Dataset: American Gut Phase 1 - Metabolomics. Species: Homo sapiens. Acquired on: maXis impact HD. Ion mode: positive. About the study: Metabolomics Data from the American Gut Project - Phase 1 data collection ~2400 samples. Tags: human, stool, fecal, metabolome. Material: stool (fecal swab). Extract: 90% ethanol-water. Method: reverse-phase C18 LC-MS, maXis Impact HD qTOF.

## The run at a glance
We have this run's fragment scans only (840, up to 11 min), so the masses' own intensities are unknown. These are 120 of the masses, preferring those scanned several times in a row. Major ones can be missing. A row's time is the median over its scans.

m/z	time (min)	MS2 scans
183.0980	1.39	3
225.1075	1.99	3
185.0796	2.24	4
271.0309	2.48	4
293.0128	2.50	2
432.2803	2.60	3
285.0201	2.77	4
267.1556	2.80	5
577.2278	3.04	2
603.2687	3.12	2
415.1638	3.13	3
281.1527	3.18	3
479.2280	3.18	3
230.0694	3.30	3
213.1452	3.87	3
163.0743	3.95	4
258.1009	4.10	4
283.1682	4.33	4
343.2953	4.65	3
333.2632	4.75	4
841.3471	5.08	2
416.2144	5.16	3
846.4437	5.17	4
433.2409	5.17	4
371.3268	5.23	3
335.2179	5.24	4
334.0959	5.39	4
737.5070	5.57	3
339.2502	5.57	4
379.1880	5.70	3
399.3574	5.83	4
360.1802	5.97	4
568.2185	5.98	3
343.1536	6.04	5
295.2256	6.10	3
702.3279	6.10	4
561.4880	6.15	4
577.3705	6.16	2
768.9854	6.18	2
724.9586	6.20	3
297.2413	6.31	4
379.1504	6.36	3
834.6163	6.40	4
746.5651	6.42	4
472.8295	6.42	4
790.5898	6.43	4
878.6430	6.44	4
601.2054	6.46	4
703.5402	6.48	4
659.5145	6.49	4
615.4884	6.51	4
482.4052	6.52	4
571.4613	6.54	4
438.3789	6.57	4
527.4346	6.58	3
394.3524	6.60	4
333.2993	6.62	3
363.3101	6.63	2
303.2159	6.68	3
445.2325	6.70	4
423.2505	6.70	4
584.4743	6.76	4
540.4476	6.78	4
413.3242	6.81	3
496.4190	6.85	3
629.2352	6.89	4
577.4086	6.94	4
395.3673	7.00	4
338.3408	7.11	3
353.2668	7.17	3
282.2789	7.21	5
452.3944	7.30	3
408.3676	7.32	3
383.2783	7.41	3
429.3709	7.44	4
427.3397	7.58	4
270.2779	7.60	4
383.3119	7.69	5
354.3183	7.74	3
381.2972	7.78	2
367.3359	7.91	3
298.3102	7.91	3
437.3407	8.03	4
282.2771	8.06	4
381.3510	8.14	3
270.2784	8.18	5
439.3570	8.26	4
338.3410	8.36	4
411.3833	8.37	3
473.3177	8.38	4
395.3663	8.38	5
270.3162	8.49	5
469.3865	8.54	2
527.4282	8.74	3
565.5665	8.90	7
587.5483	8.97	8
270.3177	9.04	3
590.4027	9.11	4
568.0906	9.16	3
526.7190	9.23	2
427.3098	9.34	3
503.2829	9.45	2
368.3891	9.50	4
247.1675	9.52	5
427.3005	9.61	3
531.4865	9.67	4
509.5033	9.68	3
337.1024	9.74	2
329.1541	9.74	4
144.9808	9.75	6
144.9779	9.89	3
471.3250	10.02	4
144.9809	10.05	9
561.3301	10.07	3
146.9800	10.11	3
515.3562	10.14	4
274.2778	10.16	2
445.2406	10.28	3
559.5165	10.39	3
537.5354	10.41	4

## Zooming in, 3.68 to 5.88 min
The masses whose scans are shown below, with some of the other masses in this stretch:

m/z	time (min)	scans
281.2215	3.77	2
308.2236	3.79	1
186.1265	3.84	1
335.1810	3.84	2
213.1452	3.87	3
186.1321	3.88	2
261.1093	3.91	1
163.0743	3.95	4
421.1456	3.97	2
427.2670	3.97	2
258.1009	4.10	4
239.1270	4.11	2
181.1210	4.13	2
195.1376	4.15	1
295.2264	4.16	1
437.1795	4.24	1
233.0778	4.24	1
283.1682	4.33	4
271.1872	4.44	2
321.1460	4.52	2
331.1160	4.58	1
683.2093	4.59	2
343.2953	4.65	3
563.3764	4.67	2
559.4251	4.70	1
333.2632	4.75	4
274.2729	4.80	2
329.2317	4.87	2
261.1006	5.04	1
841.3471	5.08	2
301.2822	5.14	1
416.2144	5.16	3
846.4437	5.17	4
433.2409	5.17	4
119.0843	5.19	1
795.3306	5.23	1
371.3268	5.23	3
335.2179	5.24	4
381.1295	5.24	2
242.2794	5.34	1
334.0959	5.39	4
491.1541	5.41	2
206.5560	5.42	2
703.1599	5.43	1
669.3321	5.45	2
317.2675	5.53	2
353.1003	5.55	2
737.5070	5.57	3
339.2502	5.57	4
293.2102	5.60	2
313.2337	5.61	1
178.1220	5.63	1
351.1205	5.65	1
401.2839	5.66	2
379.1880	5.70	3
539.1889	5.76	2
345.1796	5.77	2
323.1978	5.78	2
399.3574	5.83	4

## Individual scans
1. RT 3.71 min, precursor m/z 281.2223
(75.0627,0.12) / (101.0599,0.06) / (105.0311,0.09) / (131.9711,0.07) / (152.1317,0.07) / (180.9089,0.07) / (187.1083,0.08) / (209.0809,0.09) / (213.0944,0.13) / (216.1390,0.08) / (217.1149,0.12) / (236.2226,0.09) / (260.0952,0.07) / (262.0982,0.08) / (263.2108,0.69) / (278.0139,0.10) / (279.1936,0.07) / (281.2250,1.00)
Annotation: Tentative formulas, best first: C16H29N2O2+, score 0.71. The first would be C16H28N2O2 as [M+H]+. Under C16H29N2O2+: assigned product ions: 263.2108 C16H27N2O+, 101.0599 C5H9O2+. Precursor loses H2O to 263.2108.

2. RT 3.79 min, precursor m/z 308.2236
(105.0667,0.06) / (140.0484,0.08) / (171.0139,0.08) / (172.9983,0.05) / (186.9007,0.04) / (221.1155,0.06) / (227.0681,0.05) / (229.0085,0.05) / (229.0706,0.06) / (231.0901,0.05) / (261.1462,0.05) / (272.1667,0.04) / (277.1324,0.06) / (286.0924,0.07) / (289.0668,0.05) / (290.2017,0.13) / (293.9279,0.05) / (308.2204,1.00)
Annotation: Tentative composition C18H30NO3+. This scan alone may not settle the call.

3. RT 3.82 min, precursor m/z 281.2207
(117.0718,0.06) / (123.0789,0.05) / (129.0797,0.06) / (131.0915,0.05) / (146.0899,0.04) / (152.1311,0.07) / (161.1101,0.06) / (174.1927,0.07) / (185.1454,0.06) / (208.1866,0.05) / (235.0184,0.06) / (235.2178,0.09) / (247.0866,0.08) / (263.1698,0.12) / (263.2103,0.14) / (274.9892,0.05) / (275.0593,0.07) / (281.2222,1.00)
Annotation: Tentative composition C16H29N2O2+. This scan alone may not settle the call.

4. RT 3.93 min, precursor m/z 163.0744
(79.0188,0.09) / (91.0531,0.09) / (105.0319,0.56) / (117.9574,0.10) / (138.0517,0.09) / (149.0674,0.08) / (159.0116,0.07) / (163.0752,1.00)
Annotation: Ion formula C10H11O2+; adduct and structure open. This scan alone may not settle the call.

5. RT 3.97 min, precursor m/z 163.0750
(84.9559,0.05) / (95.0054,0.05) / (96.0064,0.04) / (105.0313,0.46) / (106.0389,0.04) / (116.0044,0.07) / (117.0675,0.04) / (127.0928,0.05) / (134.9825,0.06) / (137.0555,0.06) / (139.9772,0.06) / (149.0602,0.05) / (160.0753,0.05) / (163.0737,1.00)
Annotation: Ion C10H11O2+, likely [M+H]+ of C10H10O2; structure open.

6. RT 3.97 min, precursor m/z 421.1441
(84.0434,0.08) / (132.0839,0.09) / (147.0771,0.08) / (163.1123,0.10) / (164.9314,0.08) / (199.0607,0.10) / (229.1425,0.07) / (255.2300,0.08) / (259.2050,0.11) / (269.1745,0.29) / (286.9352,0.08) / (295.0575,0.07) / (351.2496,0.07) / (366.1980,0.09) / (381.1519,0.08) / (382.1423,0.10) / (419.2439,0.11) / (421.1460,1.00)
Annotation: Low-mass fragments fit 163.1123 C11H15O+, 84.0434 C4H6NO+. Possible markers: 84.0434 (glutamate or glutamine fragment).

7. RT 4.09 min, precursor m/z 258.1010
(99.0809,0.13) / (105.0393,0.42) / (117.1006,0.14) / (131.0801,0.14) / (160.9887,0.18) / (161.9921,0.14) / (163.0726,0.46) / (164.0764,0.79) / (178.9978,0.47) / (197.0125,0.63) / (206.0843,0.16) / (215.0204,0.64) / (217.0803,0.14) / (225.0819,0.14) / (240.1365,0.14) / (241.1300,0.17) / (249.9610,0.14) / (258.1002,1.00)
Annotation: Low-mass fragments fit 99.0809 C6H11O+.

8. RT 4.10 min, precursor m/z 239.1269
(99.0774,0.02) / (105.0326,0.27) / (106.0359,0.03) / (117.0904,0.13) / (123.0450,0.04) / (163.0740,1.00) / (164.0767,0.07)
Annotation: Tentative composition C13H19O4+. This scan alone may not settle the call.

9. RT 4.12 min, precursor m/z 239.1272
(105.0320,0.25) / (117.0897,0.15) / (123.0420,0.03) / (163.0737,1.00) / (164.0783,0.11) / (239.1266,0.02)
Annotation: Tentative composition C13H19O4+. This scan alone may not settle the call.

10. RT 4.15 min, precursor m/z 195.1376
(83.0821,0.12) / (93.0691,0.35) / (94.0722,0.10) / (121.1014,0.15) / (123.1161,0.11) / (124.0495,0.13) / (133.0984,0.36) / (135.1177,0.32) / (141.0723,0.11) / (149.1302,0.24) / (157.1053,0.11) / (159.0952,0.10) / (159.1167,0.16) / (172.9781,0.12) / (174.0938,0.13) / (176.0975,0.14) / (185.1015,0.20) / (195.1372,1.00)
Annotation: Ion C12H19O2+, likely [M+H]+ of C12H18O2; structure open.

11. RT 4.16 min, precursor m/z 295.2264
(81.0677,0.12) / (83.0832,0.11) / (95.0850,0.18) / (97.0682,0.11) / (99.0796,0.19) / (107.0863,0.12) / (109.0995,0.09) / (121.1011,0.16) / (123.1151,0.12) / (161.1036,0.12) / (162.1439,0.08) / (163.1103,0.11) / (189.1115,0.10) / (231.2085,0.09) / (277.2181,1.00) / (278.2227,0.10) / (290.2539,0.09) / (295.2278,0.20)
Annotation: Ion formula C18H31O3+; adduct and structure open.

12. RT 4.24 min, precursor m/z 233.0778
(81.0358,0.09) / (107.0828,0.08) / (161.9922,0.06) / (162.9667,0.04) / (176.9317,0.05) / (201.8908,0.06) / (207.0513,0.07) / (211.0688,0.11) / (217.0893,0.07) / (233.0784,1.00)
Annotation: Tentative composition C11H14NaO4+.

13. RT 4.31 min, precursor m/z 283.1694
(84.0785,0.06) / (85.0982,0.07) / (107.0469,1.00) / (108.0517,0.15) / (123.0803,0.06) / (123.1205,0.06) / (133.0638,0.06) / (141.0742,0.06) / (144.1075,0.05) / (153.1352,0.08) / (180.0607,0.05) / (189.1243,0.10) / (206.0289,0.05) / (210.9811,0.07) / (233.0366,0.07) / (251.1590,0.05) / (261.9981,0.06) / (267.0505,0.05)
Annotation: Tentative composition C19H23O2+. This scan alone may not settle the call. Much of the strong signal is not assigned to this ion.

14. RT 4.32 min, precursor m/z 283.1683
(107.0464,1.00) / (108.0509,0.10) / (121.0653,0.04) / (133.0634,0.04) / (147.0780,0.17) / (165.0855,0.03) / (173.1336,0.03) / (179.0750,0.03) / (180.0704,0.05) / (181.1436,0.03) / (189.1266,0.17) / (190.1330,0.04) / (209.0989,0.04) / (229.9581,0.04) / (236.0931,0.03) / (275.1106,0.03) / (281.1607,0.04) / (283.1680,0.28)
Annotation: Tentative composition C19H23O2+. This scan alone may not settle the call. Much of the strong signal is not assigned to this ion.

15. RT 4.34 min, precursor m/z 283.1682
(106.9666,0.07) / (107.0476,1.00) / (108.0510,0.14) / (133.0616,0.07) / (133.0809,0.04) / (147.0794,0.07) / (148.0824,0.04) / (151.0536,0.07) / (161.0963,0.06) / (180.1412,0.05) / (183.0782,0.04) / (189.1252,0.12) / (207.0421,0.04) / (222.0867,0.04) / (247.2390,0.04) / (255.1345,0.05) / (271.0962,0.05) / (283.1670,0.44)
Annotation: Tentative composition C19H23O2+. This scan alone may not settle the call. Much of the strong signal is not assigned to this ion.

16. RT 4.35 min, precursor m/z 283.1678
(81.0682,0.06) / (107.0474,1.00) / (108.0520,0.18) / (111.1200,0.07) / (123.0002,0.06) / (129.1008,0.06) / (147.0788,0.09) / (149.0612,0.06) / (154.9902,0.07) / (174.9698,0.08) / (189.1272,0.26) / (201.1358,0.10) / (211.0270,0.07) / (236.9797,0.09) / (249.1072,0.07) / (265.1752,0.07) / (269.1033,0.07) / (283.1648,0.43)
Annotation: Tentative composition C19H23O2+. This scan alone may not settle the call. Much of the strong signal is not assigned to this ion.

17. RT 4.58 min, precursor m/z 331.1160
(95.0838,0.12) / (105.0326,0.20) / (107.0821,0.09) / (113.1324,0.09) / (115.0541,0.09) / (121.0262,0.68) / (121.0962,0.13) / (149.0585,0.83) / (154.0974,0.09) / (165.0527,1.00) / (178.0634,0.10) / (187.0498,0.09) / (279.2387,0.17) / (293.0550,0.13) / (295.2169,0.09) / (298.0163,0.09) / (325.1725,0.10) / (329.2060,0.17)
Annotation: Ion formula C18H19O6+; adduct and structure open. This scan alone may not settle the call. Much of the strong signal is not assigned to this ion.

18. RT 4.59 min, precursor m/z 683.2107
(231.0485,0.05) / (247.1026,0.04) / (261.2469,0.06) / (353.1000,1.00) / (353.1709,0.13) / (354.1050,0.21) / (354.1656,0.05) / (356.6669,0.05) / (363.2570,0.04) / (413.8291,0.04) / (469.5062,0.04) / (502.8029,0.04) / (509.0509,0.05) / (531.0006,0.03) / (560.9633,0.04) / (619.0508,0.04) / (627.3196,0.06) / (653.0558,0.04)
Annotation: Tentative composition C36H36NaO12+.
Peak assignments:
231.0485 C9H11O7+
353.1709 C20H26NaO4+

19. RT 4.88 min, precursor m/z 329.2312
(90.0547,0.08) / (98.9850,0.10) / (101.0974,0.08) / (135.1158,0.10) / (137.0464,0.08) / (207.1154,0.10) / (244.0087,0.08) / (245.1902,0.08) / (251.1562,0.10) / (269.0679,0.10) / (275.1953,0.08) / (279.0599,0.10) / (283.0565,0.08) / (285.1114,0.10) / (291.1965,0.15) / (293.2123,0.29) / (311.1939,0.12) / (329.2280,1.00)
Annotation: Low-mass fragments fit 135.1158 C10H15+, 90.0547 C3H8NO2+.

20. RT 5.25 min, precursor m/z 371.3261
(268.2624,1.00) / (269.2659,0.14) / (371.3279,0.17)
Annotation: Ion formula C21H43N2O3+; adduct and structure open. This scan alone may not settle the call.
Peak assignments:
268.2624 C17H34NO+
371.3279 C21H43N2O3+ precursor

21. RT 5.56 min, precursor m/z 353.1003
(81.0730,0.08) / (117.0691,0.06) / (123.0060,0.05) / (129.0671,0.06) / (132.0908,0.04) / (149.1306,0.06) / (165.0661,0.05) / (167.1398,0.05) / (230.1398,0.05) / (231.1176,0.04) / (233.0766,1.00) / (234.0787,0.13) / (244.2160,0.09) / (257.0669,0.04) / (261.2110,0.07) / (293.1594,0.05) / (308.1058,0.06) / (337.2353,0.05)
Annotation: Ion C18H18NaO6+, likely [M+Na]+ of C18H18O6; structure open. This scan alone may not settle the call.
Peak assignments:
117.0691 C9H9+
123.0060 C4H4NaO3+
233.0766 C11H14NaO4+
Candidates for C18H18O6 [M+Na]+, with the chance of each:
O=C(OCCOCCOC(=O)c1ccccc1O)c1ccccc1 (in silico) (0.14)
not listed (0.86)

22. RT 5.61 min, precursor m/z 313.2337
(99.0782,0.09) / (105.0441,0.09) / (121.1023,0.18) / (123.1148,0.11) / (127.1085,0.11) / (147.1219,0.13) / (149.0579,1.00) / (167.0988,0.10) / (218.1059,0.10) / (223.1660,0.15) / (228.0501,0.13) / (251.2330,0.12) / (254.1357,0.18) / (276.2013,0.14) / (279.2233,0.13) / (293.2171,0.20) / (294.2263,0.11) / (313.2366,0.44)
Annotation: Low-mass fragments fit 105.0441 C6H5N2+.

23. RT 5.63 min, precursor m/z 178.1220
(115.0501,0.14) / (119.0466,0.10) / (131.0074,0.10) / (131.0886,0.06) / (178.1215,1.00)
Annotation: Ion formula C11H16NO+; adduct and structure open. This scan alone may not settle the call.

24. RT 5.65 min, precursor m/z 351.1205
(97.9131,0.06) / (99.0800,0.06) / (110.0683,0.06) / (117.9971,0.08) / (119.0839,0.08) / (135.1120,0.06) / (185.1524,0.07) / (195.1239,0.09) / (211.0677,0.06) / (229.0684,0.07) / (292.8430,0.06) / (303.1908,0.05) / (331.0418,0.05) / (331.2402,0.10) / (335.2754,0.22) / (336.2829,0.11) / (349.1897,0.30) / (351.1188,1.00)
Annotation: Tentative composition C19H20NaO5+. This ion alone may not settle the call.

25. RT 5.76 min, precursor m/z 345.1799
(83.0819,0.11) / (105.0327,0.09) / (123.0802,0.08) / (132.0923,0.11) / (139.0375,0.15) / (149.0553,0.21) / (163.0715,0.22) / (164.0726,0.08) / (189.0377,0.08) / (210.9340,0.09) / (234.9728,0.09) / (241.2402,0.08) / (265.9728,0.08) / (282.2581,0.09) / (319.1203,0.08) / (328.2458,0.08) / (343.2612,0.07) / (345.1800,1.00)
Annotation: Tentative composition C15H31NaO5P+. This ion alone may not settle the call.

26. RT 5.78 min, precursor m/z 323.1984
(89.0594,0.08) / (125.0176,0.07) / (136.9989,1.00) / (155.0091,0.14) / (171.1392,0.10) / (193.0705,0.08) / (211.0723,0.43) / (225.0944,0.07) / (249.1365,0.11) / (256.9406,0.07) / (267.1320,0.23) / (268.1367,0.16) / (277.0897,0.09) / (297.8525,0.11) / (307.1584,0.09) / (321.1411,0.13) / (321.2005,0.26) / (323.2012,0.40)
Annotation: Tentatively butyl 3-dibutoxyphosphorylpropanoate, CCCCOC(=O)CCP(=O)(OCCCC)OCCCC (C15H31O5P, [M+H]+). Class: Organic phosphonic acids and derivatives. This scan alone may not settle the call.
Peak assignments:
89.0594 C4H9O2+
136.9989 C3H6O4P+
211.0723 C7H16O5P+
323.2012 C15H32O5P+ precursor
Candidates for C15H31O5P [M+H]+, with the chance of each:
butyl 3-dibutoxyphosphorylpropanoate, CCCCOC(=O)CCP(=O)(OCCCC)OCCCC (0.68)
not listed (0.32)

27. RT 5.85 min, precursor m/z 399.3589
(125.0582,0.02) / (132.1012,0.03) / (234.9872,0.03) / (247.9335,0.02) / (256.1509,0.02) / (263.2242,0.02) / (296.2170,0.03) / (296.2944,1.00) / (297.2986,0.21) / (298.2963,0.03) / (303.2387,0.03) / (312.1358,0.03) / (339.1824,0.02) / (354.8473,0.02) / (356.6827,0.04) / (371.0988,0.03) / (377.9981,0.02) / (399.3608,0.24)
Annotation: Ion C23H47N2O3+, likely [M+H]+ of C23H46N2O3; structure open. This scan alone may not settle the call.
Peak assignments:
296.2944 C19H38NO+
399.3608 C23H47N2O3+ precursor
Candidates for C23H46N2O3 [M+H]+, with the chance of each:
pendecamaine, CCCCCCCCCCCCCCCC(=O)NCCC[N+](C)(C)CC(=O)[O-] (0.37)
not listed (0.63)

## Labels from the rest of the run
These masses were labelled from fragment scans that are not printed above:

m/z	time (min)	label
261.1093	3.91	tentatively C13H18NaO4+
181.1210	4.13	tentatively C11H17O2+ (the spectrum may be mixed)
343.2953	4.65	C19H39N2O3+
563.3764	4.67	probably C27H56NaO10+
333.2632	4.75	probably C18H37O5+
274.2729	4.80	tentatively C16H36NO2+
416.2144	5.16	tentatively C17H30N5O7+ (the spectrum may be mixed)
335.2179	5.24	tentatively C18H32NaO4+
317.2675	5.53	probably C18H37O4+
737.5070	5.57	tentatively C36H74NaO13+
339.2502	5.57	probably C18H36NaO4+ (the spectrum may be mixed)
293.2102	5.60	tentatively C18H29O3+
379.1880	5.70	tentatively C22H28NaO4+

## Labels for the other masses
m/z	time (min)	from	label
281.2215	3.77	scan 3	tentatively C16H29N2O2+
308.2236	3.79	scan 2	tentatively C18H30NO3+
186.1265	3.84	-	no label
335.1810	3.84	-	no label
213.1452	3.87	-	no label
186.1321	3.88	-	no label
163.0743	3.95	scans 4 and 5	probably C10H10O2 [M+H]+
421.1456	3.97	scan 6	no label
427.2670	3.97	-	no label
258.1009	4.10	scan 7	no label
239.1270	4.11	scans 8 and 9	tentatively C13H19O4+
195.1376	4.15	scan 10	probably C12H18O2 [M+H]+
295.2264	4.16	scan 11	probably C18H31O3+
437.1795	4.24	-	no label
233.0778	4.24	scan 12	tentatively C11H14NaO4+
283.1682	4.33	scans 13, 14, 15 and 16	tentatively C19H23O2+ (the spectrum may be mixed)
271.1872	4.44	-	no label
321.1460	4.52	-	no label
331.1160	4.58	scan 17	probably C18H19O6+ (the spectrum may be mixed)
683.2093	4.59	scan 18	tentatively C36H36NaO12+
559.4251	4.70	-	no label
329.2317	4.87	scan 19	no label
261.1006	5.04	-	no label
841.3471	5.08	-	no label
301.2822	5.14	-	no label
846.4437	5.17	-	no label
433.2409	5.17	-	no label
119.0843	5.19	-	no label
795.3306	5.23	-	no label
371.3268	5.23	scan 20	probably C21H43N2O3+
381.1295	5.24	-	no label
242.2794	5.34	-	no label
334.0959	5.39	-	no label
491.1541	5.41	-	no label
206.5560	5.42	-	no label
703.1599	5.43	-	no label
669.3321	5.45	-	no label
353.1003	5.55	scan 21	probably C18H18O6 [M+Na]+
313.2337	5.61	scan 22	no label
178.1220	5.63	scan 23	probably C11H16NO+
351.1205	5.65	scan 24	tentatively C19H20NaO5+
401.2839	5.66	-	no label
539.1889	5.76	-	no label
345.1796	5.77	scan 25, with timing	probably [M+Na]+ of the molecule that gives 323.1978 (tentatively butyl 3-dibutoxyphosphorylpropanoate), usually a lab contaminant
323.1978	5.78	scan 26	tentatively butyl 3-dibutoxyphosphorylpropanoate, C15H31O5P [M+H]+, usually a lab contaminant
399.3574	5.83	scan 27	probably C23H46N2O3 [M+H]+

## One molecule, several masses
- At 5.78 min, 2 masses probably come from one molecule, tentatively butyl 3-dibutoxyphosphorylpropanoate (C15H31O5P), usually a lab contaminant: 323.1978 [M+H]+ and 345.1796 [M+Na]+.